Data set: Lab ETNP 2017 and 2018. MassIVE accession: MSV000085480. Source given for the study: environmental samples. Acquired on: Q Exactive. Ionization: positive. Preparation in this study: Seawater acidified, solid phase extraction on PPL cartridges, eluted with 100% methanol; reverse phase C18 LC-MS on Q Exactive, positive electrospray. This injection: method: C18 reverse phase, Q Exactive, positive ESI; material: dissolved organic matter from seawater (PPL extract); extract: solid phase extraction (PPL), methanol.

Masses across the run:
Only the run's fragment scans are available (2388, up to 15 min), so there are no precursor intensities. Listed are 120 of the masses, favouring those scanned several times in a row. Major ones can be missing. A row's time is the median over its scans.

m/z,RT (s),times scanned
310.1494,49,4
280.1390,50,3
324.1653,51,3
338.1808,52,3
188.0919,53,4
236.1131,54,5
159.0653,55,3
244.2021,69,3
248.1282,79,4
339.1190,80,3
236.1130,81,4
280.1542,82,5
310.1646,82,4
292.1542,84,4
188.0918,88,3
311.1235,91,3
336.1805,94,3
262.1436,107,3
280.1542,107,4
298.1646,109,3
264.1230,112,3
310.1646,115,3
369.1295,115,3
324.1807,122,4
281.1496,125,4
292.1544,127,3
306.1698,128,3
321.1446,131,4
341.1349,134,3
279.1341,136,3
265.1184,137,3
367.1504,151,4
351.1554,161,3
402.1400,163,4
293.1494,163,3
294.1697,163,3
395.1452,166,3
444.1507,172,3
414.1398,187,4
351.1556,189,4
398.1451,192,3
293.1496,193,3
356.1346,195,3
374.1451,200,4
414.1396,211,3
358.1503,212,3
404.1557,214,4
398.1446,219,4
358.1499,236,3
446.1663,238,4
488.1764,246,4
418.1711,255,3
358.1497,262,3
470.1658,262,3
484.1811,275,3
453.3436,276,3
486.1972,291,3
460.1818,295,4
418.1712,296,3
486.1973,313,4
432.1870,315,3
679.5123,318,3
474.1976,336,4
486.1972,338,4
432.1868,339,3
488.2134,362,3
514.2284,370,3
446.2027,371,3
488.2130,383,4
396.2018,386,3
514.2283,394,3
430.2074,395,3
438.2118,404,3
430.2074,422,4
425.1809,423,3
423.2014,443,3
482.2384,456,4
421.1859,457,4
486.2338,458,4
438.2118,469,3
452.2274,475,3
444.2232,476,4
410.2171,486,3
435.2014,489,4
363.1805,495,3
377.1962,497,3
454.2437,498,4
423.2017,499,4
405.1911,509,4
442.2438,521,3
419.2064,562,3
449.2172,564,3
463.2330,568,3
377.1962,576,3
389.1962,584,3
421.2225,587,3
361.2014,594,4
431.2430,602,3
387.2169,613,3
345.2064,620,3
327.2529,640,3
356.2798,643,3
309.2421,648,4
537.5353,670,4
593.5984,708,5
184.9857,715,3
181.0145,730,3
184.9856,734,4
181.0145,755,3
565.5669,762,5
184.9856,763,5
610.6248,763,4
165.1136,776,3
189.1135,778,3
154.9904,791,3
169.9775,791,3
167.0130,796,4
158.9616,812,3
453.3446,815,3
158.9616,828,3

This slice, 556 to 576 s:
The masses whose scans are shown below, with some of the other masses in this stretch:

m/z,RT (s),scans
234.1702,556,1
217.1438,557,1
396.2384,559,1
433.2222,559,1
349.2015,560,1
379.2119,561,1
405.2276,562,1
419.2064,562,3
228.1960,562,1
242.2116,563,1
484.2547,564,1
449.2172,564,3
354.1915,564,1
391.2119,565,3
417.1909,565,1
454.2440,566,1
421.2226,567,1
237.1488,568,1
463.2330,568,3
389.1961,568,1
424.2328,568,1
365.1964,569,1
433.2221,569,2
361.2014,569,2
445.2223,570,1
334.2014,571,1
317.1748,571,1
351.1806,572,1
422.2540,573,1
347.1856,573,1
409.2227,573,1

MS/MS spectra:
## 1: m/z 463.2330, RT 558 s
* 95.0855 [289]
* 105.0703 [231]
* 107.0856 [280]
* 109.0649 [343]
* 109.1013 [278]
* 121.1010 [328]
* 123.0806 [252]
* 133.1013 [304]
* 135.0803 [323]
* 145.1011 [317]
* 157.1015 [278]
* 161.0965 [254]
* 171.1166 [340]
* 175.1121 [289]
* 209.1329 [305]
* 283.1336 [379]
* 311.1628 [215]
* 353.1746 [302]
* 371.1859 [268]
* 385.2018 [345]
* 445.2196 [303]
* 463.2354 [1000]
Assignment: The ion is C25H35O8+.
Annotated peaks:
  463.2354 C25H35O8+ precursor
  385.2018 C23H29O5+ (C2H6O3 lost)
  371.1859 C22H27O5+ (C3H8O3 lost)
  353.1746 C22H25O4+
  283.1336 C18H19O3+ (C7H16O5 lost)
  209.1329 C16H17+
  175.1121 C12H15O+
  171.1166 C13H15+
  161.0965 C11H13O+
  157.1015 C12H13+
  145.1011 C11H13+
  135.0803 C9H11O+
  133.1013 C10H13+
  123.0806 C8H11O+
  121.1010 C9H13+
  109.1013 C8H13+
  109.0649 C7H9O+
  107.0856 C8H11+
  105.0703 C8H9+
  95.0855 C7H11+

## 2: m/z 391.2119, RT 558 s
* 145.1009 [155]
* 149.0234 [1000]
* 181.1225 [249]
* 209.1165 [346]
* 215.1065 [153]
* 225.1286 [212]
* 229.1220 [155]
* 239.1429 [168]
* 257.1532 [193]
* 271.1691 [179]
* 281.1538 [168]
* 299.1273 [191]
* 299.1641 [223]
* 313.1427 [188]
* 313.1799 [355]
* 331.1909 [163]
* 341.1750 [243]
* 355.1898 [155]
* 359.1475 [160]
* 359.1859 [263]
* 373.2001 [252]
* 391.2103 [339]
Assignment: The ion is C22H31O6+.
Annotated peaks:
  391.2103 C22H31O6+ precursor
  373.2001 C22H29O5+ (H2O lost)
  359.1859 C21H27O5+ (CH4O lost)
  355.1898 C22H27O4+ (2 H2O lost)
  341.1750 C21H25O4+
  331.1909 C20H27O4+ (C2H4O2 lost)
  313.1799 C20H25O3+ (C2H6O3 lost)
  313.1427 C19H21O4+
  299.1641 C19H23O3+ (C3H8O3 lost)
  281.1538 C19H21O2+
  271.1691 C18H23O2+ (C4H8O4 lost)
  257.1532 C17H21O2+ (C5H10O4 lost)
  239.1429 C17H19O+ (C5H12O5 lost)
  229.1220 C15H17O2+ (C7H14O4 lost)
  215.1065 C14H15O2+ (C8H16O4 lost)
  209.1165 C12H17O3+ (C10H14O3 lost)
  181.1225 C11H17O2+
  149.0234 C8H5O3+
  145.1009 C11H13+

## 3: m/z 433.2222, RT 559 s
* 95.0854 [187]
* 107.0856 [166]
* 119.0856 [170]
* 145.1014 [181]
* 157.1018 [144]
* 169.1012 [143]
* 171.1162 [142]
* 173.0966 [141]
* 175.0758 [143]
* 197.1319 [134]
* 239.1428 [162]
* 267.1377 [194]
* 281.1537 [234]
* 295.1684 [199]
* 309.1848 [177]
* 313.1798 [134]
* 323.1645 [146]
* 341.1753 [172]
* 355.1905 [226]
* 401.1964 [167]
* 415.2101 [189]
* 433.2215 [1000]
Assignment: The ion is C24H33O7+.
Annotated peaks:
  433.2215 C24H33O7+ precursor
  415.2101 C24H31O6+ (H2O lost)
  401.1964 C23H29O6+ (CH4O lost)
  355.1905 C22H27O4+ (C2H6O3 lost)
  341.1753 C21H25O4+ (C3H8O3 lost)
  323.1645 C21H23O3+
  313.1798 C20H25O3+ (C4H8O4 lost)
  309.1848 C21H25O2+ (C3H8O5 lost)
  295.1684 C20H23O2+ (C4H10O5 lost)
  281.1537 C19H21O2+ (C5H12O5 lost)
  267.1377 C18H19O2+ (C6H14O5 lost)
  239.1428 C17H19O+ (C7H14O6 lost)
  197.1319 C15H17+
  175.0758 C11H11O2+
  173.0966 C12H13O+
  171.1162 C13H15+
  169.1012 C13H13+
  157.1018 C12H13+
  145.1014 C11H13+
  119.0856 C9H11+
  107.0856 C8H11+
  95.0854 C7H11+
Possible structures (probability):
  8% Eplerenone hydroxy acid, COC(=O)C1CC2=CC(=O)CCC2(C)C23OC2CC2(C)C(CCC2(O)CCC(=O)O)C13 as [M+H]+
  3% Nigakilactone E, COC1=CC(C)C2CC3OC(=O)CC4C(C)(O)C(OC)C(OC(C)=O)C(C2(C)C1=O)C34C as [M+H-H2O]+
  89% other

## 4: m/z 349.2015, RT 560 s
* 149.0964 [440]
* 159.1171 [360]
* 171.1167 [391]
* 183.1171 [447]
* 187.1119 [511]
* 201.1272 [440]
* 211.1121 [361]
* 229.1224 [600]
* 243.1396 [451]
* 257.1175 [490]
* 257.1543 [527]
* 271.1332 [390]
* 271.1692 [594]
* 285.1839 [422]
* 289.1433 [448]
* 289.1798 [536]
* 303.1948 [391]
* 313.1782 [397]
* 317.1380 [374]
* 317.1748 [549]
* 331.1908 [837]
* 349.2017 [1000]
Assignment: The ion is C20H29O5+.
Annotated peaks:
  349.2017 C20H29O5+ precursor
  331.1908 C20H27O4+ (H2O lost)
  317.1748 C19H25O4+ (CH4O lost)
  303.1948 C19H27O3+ (CH2O2 lost)
  289.1798 C18H25O3+ (C2H4O2 lost)
  289.1433 C17H21O4+ (C3H8O lost)
  285.1839 C19H25O2+ (CH2O2 + H2O lost)
  271.1692 C18H23O2+ (C2H6O3 lost)
  271.1332 C17H19O3+
  257.1543 C17H21O2+ (C3H8O3 lost)
  229.1224 C15H17O2+ (C5H12O3 lost)
  201.1272 C14H17O+ (C6H12O4 lost)
  187.1119 C13H15O+ (C7H14O4 lost)
  183.1171 C14H15+ (C6H14O5 lost)
  171.1167 C13H15+ (C7H14O5 lost)
  159.1171 C12H15+ (C8H14O5 lost)
  149.0964 C10H13O+

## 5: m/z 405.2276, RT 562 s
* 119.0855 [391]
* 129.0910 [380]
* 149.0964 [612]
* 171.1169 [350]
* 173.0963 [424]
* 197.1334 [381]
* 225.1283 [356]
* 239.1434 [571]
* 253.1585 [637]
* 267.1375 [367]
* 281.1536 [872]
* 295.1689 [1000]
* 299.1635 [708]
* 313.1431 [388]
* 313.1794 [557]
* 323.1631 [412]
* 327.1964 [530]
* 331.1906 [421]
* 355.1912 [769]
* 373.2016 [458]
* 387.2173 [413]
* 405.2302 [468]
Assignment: The ion is C23H33O6+.
Annotated peaks:
  405.2302 C23H33O6+ precursor
  387.2173 C23H31O5+ (H2O lost)
  373.2016 C22H29O5+ (CH4O lost)
  355.1912 C22H27O4+
  331.1906 C20H27O4+ (C3H6O2 lost)
  327.1964 C21H27O3+ (C2H6O3 lost)
  323.1631 C21H23O3+
  313.1794 C20H25O3+ (C3H8O3 lost)
  299.1635 C19H23O3+ (C4H10O3 lost)
  295.1689 C20H23O2+
  253.1585 C18H21O+ (C5H12O5 lost)
  239.1434 C17H19O+ (C6H14O5 lost)
  225.1283 C16H17O+ (C7H16O5 lost)
  197.1334 C15H17+
  173.0963 C12H13O+
  171.1169 C13H15+
  149.0964 C10H13O+
  129.0910 C7H13O2+
  119.0855 C9H11+

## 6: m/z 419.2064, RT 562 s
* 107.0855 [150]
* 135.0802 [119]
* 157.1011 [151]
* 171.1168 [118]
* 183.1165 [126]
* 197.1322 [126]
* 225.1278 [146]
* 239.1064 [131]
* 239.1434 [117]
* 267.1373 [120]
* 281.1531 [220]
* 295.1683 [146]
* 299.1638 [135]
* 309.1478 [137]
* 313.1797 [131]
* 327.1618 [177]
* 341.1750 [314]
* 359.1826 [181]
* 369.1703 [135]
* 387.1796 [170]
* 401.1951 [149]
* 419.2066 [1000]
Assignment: The ion is C23H31O7+.
Annotated peaks:
  419.2066 C23H31O7+ precursor
  401.1951 C23H29O6+ (H2O lost)
  387.1796 C22H27O6+ (CH4O lost)
  369.1703 C22H25O5+
  341.1750 C21H25O4+ (C2H6O3 lost)
  313.1797 C20H25O3+ (C3H6O4 lost)
  309.1478 C20H21O3+
  299.1638 C19H23O3+ (C4H8O4 lost)
  295.1683 C20H23O2+ (C3H8O5 lost)
  281.1531 C19H21O2+ (C4H10O5 lost)
  267.1373 C18H19O2+ (C5H12O5 lost)
  239.1434 C17H19O+ (C6H12O6 lost)
  239.1064 C16H15O2+ (C7H16O5 lost)
  225.1278 C16H17O+ (C7H14O6 lost)
  197.1322 C15H17+
  183.1165 C14H15+
  171.1168 C13H15+
  157.1011 C12H13+
  135.0802 C9H11O+
  107.0855 C8H11+

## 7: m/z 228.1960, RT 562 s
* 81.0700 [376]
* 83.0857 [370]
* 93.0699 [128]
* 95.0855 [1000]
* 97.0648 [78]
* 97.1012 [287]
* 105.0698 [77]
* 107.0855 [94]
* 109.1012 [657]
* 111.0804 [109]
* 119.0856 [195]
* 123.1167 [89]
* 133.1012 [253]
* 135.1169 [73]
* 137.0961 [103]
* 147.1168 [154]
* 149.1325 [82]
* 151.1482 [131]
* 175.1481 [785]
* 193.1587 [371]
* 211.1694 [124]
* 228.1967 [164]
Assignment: The ion is C13H26NO2+. Likely class: Fatty Acyls.
Annotated peaks:
  228.1967 C13H26NO2+ precursor
  211.1694 C13H23O2+ (NH3 lost)
  193.1587 C13H21O+ (H2O + NH3 lost)
  175.1481 C13H19+ (2 H2O + NH3 lost)
  151.1482 C11H19+ (C2H7NO2 lost)
  149.1325 C11H17+
  147.1168 C11H15+
  135.1169 C10H15+
  133.1012 C10H13+
  123.1167 C9H15+ (C4H11NO2 lost)
  119.0856 C9H11+
  111.0804 C7H11O+ (C6H15NO lost)
  109.1012 C8H13+ (C5H13NO2 lost)
  107.0855 C8H11+
  105.0698 C8H9+
  97.1012 C7H13+ (C6H13NO2 lost)
  97.0648 C6H9O+ (C7H17NO lost)
  95.0855 C7H11+ (C6H15NO2 lost)
  93.0699 C7H9+
  83.0857 C6H11+ (C7H15NO2 lost)
  81.0700 C6H9+ (C7H17NO2 lost)

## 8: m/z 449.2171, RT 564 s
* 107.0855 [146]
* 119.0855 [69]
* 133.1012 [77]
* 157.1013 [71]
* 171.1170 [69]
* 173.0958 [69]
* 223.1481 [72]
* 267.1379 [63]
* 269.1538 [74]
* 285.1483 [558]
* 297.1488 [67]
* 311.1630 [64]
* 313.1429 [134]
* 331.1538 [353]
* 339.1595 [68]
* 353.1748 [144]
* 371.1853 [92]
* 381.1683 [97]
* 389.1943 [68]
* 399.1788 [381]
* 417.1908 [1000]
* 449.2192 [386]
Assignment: Likely formula C24H32O8 ([M+H]+, ion C24H33O8+).
Annotated peaks:
  449.2192 C24H33O8+ precursor
  417.1908 C23H29O7+ (CH4O lost)
  399.1788 C23H27O6+
  381.1683 C23H25O5+
  371.1853 C22H27O5+ (C2H6O3 lost)
  353.1748 C22H25O4+
  339.1595 C21H23O4+
  331.1538 C19H23O5+ (C5H10O3 lost)
  313.1429 C19H21O4+ (C5H12O4 lost)
  311.1630 C20H23O3+ (C4H10O5 lost)
  297.1488 C19H21O3+ (C5H12O5 lost)
  285.1483 C18H21O3+ (C6H12O5 lost)
  269.1538 C18H21O2+ (C6H12O6 lost)
  267.1379 C18H19O2+ (C6H14O6 lost)
  223.1481 C17H19+
  173.0958 C12H13O+
  171.1170 C13H15+
  157.1013 C12H13+
  133.1012 C10H13+
  119.0855 C9H11+
  107.0855 C8H11+

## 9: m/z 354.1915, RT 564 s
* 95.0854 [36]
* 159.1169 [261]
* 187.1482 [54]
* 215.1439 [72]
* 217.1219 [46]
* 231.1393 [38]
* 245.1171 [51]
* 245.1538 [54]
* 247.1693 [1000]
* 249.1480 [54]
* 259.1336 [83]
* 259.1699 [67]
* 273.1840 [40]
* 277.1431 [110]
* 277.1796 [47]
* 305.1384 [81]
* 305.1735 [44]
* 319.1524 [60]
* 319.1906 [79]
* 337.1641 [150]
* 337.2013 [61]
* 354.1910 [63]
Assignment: Likely formula C18H24O6 ([M+NH4]+, ion C18H28NO6+).
Annotated peaks:
  354.1910 C18H28NO6+ precursor
  337.1641 C18H25O6+ (NH3 lost)
  305.1384 C17H21O5+
  277.1796 C17H25O3+ (CH3NO3 lost)
  277.1431 C16H21O4+ (C2H7NO2 lost)
  259.1699 C17H23O2+ (CH5NO4 lost)
  259.1336 C16H19O3+
  249.1480 C15H21O3+ (C3H7NO3 lost)
  247.1693 C16H23O2+ (C2H5NO4 lost)
  245.1538 C16H21O2+ (C2H7NO4 lost)
  245.1171 C15H17O3+
  217.1219 C14H17O2+ (C4H11NO4 lost)
  215.1439 C15H19O+ (C3H9NO5 lost)
  187.1482 C14H19+ (C4H9NO6 lost)
  159.1169 C12H15+ (C6H13NO6 lost)

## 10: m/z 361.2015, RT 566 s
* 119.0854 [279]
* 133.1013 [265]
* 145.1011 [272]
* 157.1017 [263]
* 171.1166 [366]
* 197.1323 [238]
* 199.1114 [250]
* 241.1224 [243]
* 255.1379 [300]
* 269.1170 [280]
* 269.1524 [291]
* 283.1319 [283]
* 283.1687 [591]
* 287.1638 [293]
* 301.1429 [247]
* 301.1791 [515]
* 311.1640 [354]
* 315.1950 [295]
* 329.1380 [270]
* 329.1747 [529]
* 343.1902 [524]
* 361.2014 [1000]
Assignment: The ion is C21H29O5+.
Annotated peaks:
  361.2014 C21H29O5+ precursor
  343.1902 C21H27O4+ (H2O lost)
  329.1747 C20H25O4+ (CH4O lost)
  315.1950 C20H27O3+ (CH2O2 lost)
  311.1640 C20H23O3+
  301.1791 C19H25O3+ (C2H4O2 lost)
  301.1429 C18H21O4+ (C3H8O lost)
  287.1638 C18H23O3+ (C3H6O2 lost)
  283.1687 C19H23O2+ (C2H6O3 lost)
  283.1319 C18H19O3+
  255.1379 C17H19O2+ (C4H10O3 lost)
  241.1224 C16H17O2+ (C5H12O3 lost)
  199.1114 C14H15O+ (C7H14O4 lost)
  197.1323 C15H17+ (C6H12O5 lost)
  171.1166 C13H15+ (C8H14O5 lost)
  157.1017 C12H13+
  145.1011 C11H13+
  133.1013 C10H13+
  119.0854 C9H11+

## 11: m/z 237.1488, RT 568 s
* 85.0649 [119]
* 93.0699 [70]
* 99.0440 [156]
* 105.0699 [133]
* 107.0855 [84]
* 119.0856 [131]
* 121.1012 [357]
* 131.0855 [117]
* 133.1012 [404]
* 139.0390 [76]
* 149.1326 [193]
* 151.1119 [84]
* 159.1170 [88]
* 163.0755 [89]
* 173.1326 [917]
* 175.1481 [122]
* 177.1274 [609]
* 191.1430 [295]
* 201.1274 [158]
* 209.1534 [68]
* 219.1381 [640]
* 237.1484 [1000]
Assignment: Likely formula C14H20O3 ([M+H]+, ion C14H21O3+).
Annotated peaks:
  237.1484 C14H21O3+ precursor
  219.1381 C14H19O2+ (H2O lost)
  209.1534 C13H21O2+ (CO lost)
  201.1274 C14H17O+ (2 H2O lost)
  191.1430 C13H19O+ (CH2O2 lost)
  177.1274 C12H17O+ (C2H4O2 lost)
  175.1481 C13H19+ (CH2O3 lost)
  173.1326 C13H17+ (CH2O2 + H2O lost)
  163.0755 C10H11O2+ (C4H10O lost)
  159.1170 C12H15+ (C2H6O3 lost)
  151.1119 C10H15O+ (C4H6O2 lost)
  149.1326 C11H17+ (C3H4O3 lost)
  139.0390 C7H7O3+ (C7H14 lost)
  133.1012 C10H13+ (C4H8O3 lost)
  131.0855 C10H11+ (C4H10O3 lost)
  121.1012 C9H13+ (C5H8O3 lost)
  119.0856 C9H11+ (C5H10O3 lost)
  107.0855 C8H11+ (C6H10O3 lost)
  105.0699 C8H9+ (C6H12O3 lost)
  99.0440 C5H7O2+ (C9H14O lost)
  93.0699 C7H9+ (C7H12O3 lost)
  85.0649 C5H9O+ (C9H12O2 lost)

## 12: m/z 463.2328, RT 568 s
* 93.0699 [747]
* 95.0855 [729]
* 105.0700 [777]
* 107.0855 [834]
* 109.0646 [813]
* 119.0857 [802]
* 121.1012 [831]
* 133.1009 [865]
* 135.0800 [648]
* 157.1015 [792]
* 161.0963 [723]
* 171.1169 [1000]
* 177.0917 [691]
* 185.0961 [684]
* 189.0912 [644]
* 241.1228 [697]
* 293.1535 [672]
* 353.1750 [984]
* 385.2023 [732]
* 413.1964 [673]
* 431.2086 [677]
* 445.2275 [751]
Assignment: The ion is C25H35O8+.
Annotated peaks:
  413.1964 C24H29O6+
  385.2023 C23H29O5+ (C2H6O3 lost)
  353.1750 C22H25O4+
  241.1228 C16H17O2+
  189.0912 C12H13O2+
  185.0961 C13H13O+
  177.0917 C11H13O2+
  171.1169 C13H15+
  161.0963 C11H13O+
  157.1015 C12H13+
  135.0800 C9H11O+
  133.1009 C10H13+
  121.1012 C9H13+
  119.0857 C9H11+
  109.0646 C7H9O+
  107.0855 C8H11+
  105.0700 C8H9+
  95.0855 C7H11+
  93.0699 C7H9+

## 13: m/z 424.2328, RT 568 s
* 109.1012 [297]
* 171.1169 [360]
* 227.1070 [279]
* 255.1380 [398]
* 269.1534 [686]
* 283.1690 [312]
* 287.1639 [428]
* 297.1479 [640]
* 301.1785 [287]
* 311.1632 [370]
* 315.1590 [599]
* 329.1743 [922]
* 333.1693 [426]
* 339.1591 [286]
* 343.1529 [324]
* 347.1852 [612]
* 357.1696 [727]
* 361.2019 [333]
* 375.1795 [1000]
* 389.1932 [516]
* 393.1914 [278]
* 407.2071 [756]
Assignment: Likely formula C22H30O7 ([M+NH4]+, ion C22H34NO7+).
Annotated peaks:
  407.2071 C22H31O7+ (NH3 lost)
  393.1914 C21H29O7+ (CH5N lost)
  375.1795 C21H27O6+
  361.2019 C21H29O5+ (CH5NO2 lost)
  357.1696 C21H25O5+
  347.1852 C20H27O5+ (C2H7NO2 lost)
  343.1529 C20H23O5+
  339.1591 C21H23O4+
  333.1693 C19H25O5+ (C3H9NO2 lost)
  329.1743 C20H25O4+
  315.1590 C19H23O4+
  311.1632 C20H23O3+
  297.1479 C19H21O3+
  287.1639 C18H23O3+ (C4H11NO4 lost)
  283.1690 C19H23O2+
  227.1070 C15H15O2+
  171.1169 C13H15+
  109.1012 C8H13+

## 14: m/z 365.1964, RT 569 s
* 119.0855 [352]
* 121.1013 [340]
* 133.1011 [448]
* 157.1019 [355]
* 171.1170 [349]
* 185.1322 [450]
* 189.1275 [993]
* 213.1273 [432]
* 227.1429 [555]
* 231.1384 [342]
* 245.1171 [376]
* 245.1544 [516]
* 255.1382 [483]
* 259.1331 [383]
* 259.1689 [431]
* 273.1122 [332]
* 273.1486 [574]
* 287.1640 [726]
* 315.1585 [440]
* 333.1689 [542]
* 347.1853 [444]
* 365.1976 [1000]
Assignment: Likely formula C20H28O6 ([M+H]+, ion C20H29O6+).
Annotated peaks:
  365.1976 C20H29O6+ precursor
  347.1853 C20H27O5+ (H2O lost)
  333.1689 C19H25O5+ (CH4O lost)
  315.1585 C19H23O4+
  287.1640 C18H23O3+ (C2H6O3 lost)
  273.1486 C17H21O3+ (C3H8O3 lost)
  259.1689 C17H23O2+ (C3H6O4 lost)
  259.1331 C16H19O3+ (C4H10O3 lost)
  255.1382 C17H19O2+
  245.1544 C16H21O2+ (C4H8O4 lost)
  245.1171 C15H17O3+ (C5H12O3 lost)
  231.1384 C15H19O2+ (C5H10O4 lost)
  227.1429 C16H19O+ (C4H10O5 lost)
  213.1273 C15H17O+ (C5H12O5 lost)
  189.1275 C13H17O+ (C7H12O5 lost)
  185.1322 C14H17+ (C6H12O6 lost)
  171.1170 C13H15+ (C7H14O6 lost)
  157.1019 C12H13+
  133.1011 C10H13+
  121.1013 C9H13+
  119.0855 C9H11+

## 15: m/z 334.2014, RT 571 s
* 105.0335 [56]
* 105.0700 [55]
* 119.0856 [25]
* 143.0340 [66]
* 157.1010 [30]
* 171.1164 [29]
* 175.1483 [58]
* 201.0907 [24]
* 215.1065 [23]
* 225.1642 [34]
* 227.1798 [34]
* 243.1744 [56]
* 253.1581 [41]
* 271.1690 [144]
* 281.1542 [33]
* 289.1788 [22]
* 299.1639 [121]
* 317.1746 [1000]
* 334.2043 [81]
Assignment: Likely formula C19H24O4 ([M+NH4]+, ion C19H28NO4+).
Annotated peaks:
  334.2043 C19H28NO4+ precursor
  317.1746 C19H25O4+ (NH3 lost)
  299.1639 C19H23O3+ (H2O + NH3 lost)
  271.1690 C18H23O2+ (CH5NO2 lost)
  253.1581 C18H21O+
  243.1744 C17H23O+ (C2H5NO3 lost)
  175.1483 C13H19+ (C6H9NO4 lost)
  143.0340 C6H7O4+ (C13H21N lost)
  105.0700 C8H9+
  105.0335 C7H5O+

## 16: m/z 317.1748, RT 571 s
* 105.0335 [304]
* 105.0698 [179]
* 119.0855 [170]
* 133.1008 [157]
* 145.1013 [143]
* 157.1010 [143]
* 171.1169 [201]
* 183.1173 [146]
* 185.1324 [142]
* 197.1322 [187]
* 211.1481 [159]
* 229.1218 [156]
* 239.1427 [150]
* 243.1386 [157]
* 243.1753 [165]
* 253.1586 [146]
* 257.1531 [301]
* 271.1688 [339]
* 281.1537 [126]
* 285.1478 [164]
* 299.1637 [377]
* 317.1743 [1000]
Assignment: Appears at about the same time as scan 15, and together they fit one molecule, C19H24O4, as [M+NH4]+ there and [M+H]+ here. That would make the ion C19H25O4+.
Annotated peaks:
  317.1743 C19H25O4+ precursor
  299.1637 C19H23O3+ (H2O lost)
  285.1478 C18H21O3+ (CH4O lost)
  281.1537 C19H21O2+ (2 H2O lost)
  271.1688 C18H23O2+ (CH2O2 lost)
  257.1531 C17H21O2+ (C2H4O2 lost)
  253.1586 C18H21O+ (CH2O2 + H2O lost)
  243.1753 C17H23O+ (C2H2O3 lost)
  243.1386 C16H19O2+ (C3H6O2 lost)
  239.1427 C17H19O+ (C2H6O3 lost)
  229.1218 C15H17O2+ (C4H8O2 lost)
  211.1481 C16H19+ (C3H6O4 lost)
  197.1322 C15H17+ (C4H8O4 lost)
  185.1324 C14H17+ (C5H8O4 lost)
  183.1173 C14H15+ (C5H10O4 lost)
  171.1169 C13H15+ (C6H10O4 lost)
  157.1010 C12H13+ (C7H12O4 lost)
  145.1013 C11H13+ (C8H12O4 lost)
  133.1008 C10H13+ (C9H12O4 lost)
  119.0855 C9H11+ (C10H14O4 lost)
  105.0698 C8H9+
  105.0335 C7H5O+

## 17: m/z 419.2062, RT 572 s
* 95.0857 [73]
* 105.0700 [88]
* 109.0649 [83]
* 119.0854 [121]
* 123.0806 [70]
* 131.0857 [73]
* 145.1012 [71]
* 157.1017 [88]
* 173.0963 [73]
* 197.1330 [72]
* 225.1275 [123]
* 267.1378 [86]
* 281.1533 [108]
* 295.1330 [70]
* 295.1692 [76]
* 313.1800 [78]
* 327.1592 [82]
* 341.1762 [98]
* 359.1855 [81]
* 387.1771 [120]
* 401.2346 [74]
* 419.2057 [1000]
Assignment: The ion is C23H31O7+. Likely class: Prenol lipids.
Annotated peaks:
  419.2057 C23H31O7+ precursor
  359.1855 C21H27O5+ (C2H4O2 lost)
  327.1592 C20H23O4+ (C3H8O3 lost)
  313.1800 C20H25O3+ (C3H6O4 lost)
  295.1692 C20H23O2+ (C3H8O5 lost)
  281.1533 C19H21O2+ (C4H10O5 lost)
  267.1378 C18H19O2+ (C5H12O5 lost)
  225.1275 C16H17O+ (C7H14O6 lost)
  197.1330 C15H17+
  173.0963 C12H13O+
  157.1017 C12H13+
  145.1012 C11H13+
  131.0857 C10H11+
  123.0806 C8H11O+
  119.0854 C9H11+
  109.0649 C7H9O+
  105.0700 C8H9+
  95.0857 C7H11+

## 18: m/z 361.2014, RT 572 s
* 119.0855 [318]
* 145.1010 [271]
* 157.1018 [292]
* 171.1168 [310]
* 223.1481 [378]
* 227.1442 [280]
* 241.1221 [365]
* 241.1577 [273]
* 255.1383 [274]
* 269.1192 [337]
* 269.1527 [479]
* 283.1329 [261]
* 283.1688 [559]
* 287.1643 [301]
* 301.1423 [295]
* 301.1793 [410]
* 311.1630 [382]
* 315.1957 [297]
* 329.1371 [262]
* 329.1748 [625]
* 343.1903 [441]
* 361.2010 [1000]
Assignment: The ion is C21H29O5+.
Annotated peaks:
  361.2010 C21H29O5+ precursor
  343.1903 C21H27O4+ (H2O lost)
  329.1748 C20H25O4+ (CH4O lost)
  315.1957 C20H27O3+ (CH2O2 lost)
  311.1630 C20H23O3+
  301.1793 C19H25O3+ (C2H4O2 lost)
  301.1423 C18H21O4+ (C3H8O lost)
  287.1643 C18H23O3+ (C3H6O2 lost)
  283.1688 C19H23O2+ (C2H6O3 lost)
  283.1329 C18H19O3+
  269.1527 C18H21O2+ (C3H8O3 lost)
  255.1383 C17H19O2+ (C4H10O3 lost)
  241.1577 C17H21O+ (C4H8O4 lost)
  241.1221 C16H17O2+ (C5H12O3 lost)
  223.1481 C17H19+ (C4H10O5 lost)
  171.1168 C13H15+ (C8H14O5 lost)
  157.1018 C12H13+
  145.1010 C11H13+
  119.0855 C9H11+

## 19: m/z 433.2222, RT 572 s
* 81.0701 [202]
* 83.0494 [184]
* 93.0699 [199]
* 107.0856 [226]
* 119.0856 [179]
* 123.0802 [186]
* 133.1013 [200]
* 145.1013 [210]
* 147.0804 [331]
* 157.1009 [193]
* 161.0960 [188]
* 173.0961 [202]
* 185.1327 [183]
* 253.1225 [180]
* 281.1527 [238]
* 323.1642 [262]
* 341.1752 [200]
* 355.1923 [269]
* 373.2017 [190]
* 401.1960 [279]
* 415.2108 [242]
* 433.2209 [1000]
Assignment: The ion is C24H33O7+.
Annotated peaks:
  433.2209 C24H33O7+ precursor
  415.2108 C24H31O6+ (H2O lost)
  401.1960 C23H29O6+ (CH4O lost)
  373.2017 C22H29O5+ (C2H4O2 lost)
  341.1752 C21H25O4+ (C3H8O3 lost)
  323.1642 C21H23O3+
  281.1527 C19H21O2+ (C5H12O5 lost)
  253.1225 C17H17O2+ (C7H16O5 lost)
  185.1327 C14H17+
  173.0961 C12H13O+
  161.0960 C11H13O+
  157.1009 C12H13+
  147.0804 C10H11O+
  145.1013 C11H13+
  133.1013 C10H13+
  123.0802 C8H11O+
  119.0856 C9H11+
  107.0856 C8H11+
  93.0699 C7H9+
  83.0494 C5H7O+
  81.0701 C6H9+
Possible structures (probability):
  6% Nigakilactone E, COC1=CC(C)C2CC3OC(=O)CC4C(C)(O)C(OC)C(OC(C)=O)C(C2(C)C1=O)C34C as [M+H-H2O]+
  6% Atranone F, CC(=O)OC1C(C)=CCC2C(C(C)C)=CC(=O)OC2(C)CCC(C)=C2OC(=O)CC21O as [M+H]+
  3% COC1=CC(C)C2CC3OC(=O)CC4C(C)=C(OC)C(=O)C(C34C)C2(C)C1OC(C)=O as [M+H]+
  3% Atranone T, CC1=CCC2=C(C(C)C)C(O)C(=O)OC2(C)CCC(C)=C2OC(=O)C3C2C1OC3(C)O as [M+H]+
  82% other

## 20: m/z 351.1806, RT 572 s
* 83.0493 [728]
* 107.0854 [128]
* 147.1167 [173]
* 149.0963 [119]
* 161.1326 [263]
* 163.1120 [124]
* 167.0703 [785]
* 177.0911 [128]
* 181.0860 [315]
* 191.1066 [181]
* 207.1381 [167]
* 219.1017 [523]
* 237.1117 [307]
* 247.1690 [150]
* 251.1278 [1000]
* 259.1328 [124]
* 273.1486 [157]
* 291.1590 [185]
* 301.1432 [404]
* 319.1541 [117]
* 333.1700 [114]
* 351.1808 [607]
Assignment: The ion is C19H27O6+.
Annotated peaks:
  351.1808 C19H27O6+ precursor
  333.1700 C19H25O5+ (H2O lost)
  319.1541 C18H23O5+ (CH4O lost)
  301.1432 C18H21O4+
  291.1590 C17H23O4+ (C2H4O2 lost)
  273.1486 C17H21O3+ (C2H6O3 lost)
  259.1328 C16H19O3+ (C3H8O3 lost)
  251.1278 C14H19O4+ (C5H8O2 lost)
  247.1690 C16H23O2+ (C3H4O4 lost)
  237.1117 C13H17O4+ (C6H10O2 lost)
  219.1017 C13H15O3+ (C6H12O3 lost)
  207.1381 C13H19O2+ (C6H8O4 lost)
  191.1066 C12H15O2+ (C7H12O4 lost)
  181.0860 C10H13O3+ (C9H14O3 lost)
  177.0911 C11H13O2+ (C8H14O4 lost)
  167.0703 C9H11O3+ (C10H16O3 lost)
  163.1120 C11H15O+ (C8H12O5 lost)
  161.1326 C12H17+ (C7H10O6 lost)
  149.0963 C10H13O+
  147.1167 C11H15+
  107.0854 C8H11+
  83.0493 C5H7O+

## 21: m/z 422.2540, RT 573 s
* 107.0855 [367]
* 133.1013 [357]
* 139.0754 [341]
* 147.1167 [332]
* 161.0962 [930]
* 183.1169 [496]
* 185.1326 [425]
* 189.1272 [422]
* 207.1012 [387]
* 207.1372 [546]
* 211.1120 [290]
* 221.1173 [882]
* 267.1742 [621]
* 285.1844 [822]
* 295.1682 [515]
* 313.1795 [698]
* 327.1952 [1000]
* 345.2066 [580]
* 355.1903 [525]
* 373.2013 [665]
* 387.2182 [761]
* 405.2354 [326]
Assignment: Likely formula C23H32O6 ([M+NH4]+, ion C23H36NO6+).
Annotated peaks:
  387.2182 C23H31O5+ (H2O + NH3 lost)
  373.2013 C22H29O5+
  355.1903 C22H27O4+
  345.2066 C21H29O4+ (C2H7NO2 lost)
  327.1952 C21H27O3+
  313.1795 C20H25O3+
  295.1682 C20H23O2+
  285.1844 C19H25O2+ (C4H11NO4 lost)
  221.1173 C13H17O3+
  211.1120 C15H15O+
  207.1372 C13H19O2+
  207.1012 C12H15O3+
  189.1272 C13H17O+
  185.1326 C14H17+
  183.1169 C14H15+
  161.0962 C11H13O+
  147.1167 C11H15+
  139.0754 C8H11O2+
  133.1013 C10H13+
  107.0855 C8H11+

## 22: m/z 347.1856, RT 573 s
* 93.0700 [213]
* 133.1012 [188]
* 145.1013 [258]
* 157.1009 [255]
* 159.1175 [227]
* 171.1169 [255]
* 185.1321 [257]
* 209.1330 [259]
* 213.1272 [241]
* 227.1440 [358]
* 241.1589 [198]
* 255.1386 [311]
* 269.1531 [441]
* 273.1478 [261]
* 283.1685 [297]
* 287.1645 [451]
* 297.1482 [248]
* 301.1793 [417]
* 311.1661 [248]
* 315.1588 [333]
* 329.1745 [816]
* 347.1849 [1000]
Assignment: The ion is C20H27O5+.
Annotated peaks:
  347.1849 C20H27O5+ precursor
  329.1745 C20H25O4+ (H2O lost)
  315.1588 C19H23O4+ (CH4O lost)
  301.1793 C19H25O3+ (CH2O2 lost)
  297.1482 C19H21O3+
  287.1645 C18H23O3+ (C2H4O2 lost)
  283.1685 C19H23O2+ (CH2O2 + H2O lost)
  273.1478 C17H21O3+ (C3H6O2 lost)
  269.1531 C18H21O2+ (C2H6O3 lost)
  255.1386 C17H19O2+ (C3H8O3 lost)
  241.1589 C17H21O+ (C3H6O4 lost)
  227.1440 C16H19O+ (C4H8O4 lost)
  213.1272 C15H17O+ (C5H10O4 lost)
  209.1330 C16H17+ (C4H10O5 lost)
  185.1321 C14H17+ (C6H10O5 lost)
  171.1169 C13H15+ (C7H12O5 lost)
  159.1175 C12H15+ (C8H12O5 lost)
  157.1009 C12H13+ (C8H14O5 lost)
  145.1013 C11H13+
  133.1012 C10H13+
  93.0700 C7H9+

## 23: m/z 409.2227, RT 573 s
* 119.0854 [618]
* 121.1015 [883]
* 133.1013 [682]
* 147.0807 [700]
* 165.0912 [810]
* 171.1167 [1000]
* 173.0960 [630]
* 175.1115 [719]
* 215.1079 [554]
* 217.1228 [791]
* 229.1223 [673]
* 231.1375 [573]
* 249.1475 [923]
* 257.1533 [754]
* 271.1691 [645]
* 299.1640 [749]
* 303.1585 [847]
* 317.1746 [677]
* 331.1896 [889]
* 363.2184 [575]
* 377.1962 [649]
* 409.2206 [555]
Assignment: Likely formula C22H32O7 ([M+H]+, ion C22H33O7+).
Annotated peaks:
  409.2206 C22H33O7+ precursor
  377.1962 C21H29O6+ (CH4O lost)
  331.1896 C20H27O4+ (C2H6O3 lost)
  317.1746 C19H25O4+ (C3H8O3 lost)
  303.1585 C18H23O4+ (C4H10O3 lost)
  299.1640 C19H23O3+
  271.1691 C18H23O2+ (C4H10O5 lost)
  257.1533 C17H21O2+ (C5H12O5 lost)
  249.1475 C15H21O3+ (C7H12O4 lost)
  231.1375 C15H19O2+ (C7H14O5 lost)
  229.1223 C15H17O2+ (C7H16O5 lost)
  217.1228 C14H17O2+ (C8H16O5 lost)
  175.1115 C12H15O+
  173.0960 C12H13O+
  171.1167 C13H15+
  165.0912 C10H13O2+
  147.0807 C10H11O+
  133.1013 C10H13+
  121.1015 C9H13+
  119.0854 C9H11+

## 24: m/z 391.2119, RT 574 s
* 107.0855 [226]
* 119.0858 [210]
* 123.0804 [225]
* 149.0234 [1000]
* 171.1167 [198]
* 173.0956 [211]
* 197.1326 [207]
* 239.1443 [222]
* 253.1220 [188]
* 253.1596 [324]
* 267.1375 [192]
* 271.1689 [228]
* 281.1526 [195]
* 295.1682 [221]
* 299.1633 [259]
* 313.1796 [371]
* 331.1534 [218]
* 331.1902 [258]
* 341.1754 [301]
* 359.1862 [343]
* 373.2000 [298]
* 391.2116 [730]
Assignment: The ion is C22H31O6+.
Annotated peaks:
  391.2116 C22H31O6+ precursor
  373.2000 C22H29O5+ (H2O lost)
  359.1862 C21H27O5+ (CH4O lost)
  341.1754 C21H25O4+
  331.1902 C20H27O4+ (C2H4O2 lost)
  331.1534 C19H23O5+ (C3H8O lost)
  313.1796 C20H25O3+ (C2H6O3 lost)
  299.1633 C19H23O3+ (C3H8O3 lost)
  295.1682 C20H23O2+
  281.1526 C19H21O2+
  271.1689 C18H23O2+ (C4H8O4 lost)
  253.1596 C18H21O+ (C4H10O5 lost)
  197.1326 C15H17+ (C7H14O6 lost)
  173.0956 C12H13O+
  171.1167 C13H15+
  149.0234 C8H5O3+
  123.0804 C8H11O+
  119.0858 C9H11+
  107.0855 C8H11+

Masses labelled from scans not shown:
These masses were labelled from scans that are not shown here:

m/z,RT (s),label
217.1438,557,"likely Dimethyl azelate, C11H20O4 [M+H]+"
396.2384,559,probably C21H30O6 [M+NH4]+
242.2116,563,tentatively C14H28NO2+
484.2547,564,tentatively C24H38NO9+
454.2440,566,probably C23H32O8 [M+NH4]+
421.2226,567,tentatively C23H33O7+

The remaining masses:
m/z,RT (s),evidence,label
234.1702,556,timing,probably [M+NH4]+ of the molecule that gives 217.1438 (likely Dimethyl azelate)
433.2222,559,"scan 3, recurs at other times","C24H33O7+ (perhaps background, or a peak's tail)"
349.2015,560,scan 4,C20H29O5+
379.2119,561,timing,probably [M+H]+ of the molecule that gives 396.2384 (C21H30O6)
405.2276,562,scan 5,C23H33O6+
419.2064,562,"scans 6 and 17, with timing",probably [M+H-H2O]+ of the molecule that gives 454.2440 (C23H32O8)
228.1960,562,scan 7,C13H26NO2+
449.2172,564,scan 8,probably C24H32O8 [M+H]+
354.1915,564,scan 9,probably C18H24O6 [M+NH4]+
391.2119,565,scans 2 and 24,C22H31O6+
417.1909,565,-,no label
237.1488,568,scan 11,probably C14H20O3 [M+H]+
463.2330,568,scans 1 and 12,C25H35O8+
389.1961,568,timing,probably [M+H-H2O]+ of the molecule that gives 424.2328 (C22H30O7)
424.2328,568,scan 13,probably C22H30O7 [M+NH4]+
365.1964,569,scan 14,probably C20H28O6 [M+H]+
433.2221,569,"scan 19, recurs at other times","C24H33O7+ (perhaps background, or a peak's tail)"
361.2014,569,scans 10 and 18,C21H29O5+
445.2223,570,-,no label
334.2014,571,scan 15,probably C19H24O4 [M+NH4]+
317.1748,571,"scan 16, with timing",probably [M+H]+ of the molecule that gives 334.2014 (C19H24O4)
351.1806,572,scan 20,C19H27O6+
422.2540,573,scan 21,probably C23H32O6 [M+NH4]+
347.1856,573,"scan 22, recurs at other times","C20H27O5+ (perhaps background, or a peak's tail)"
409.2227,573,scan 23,probably C22H32O7 [M+H]+

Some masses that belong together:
- At 557 s, 2 masses probably come from one molecule, likely Dimethyl azelate (C11H20O4): 217.1438 [M+H]+ and 234.1702 [M+NH4]+.
- At 559 s, 2 masses probably come from one molecule, C21H30O6: 396.2384 [M+NH4]+ and 379.2119 [M+H]+.
- At 566 s, 2 masses probably come from one molecule, C23H32O8: 454.2440 [M+NH4]+ and 419.2064 [M+H-H2O]+.
- At 568 s, 2 masses probably come from one molecule, C22H30O7: 424.2328 [M+NH4]+ and 389.1961 [M+H-H2O]+.
- At 571 s, 2 masses probably come from one molecule, C19H24O4: 334.2014 [M+NH4]+ and 317.1748 [M+H]+.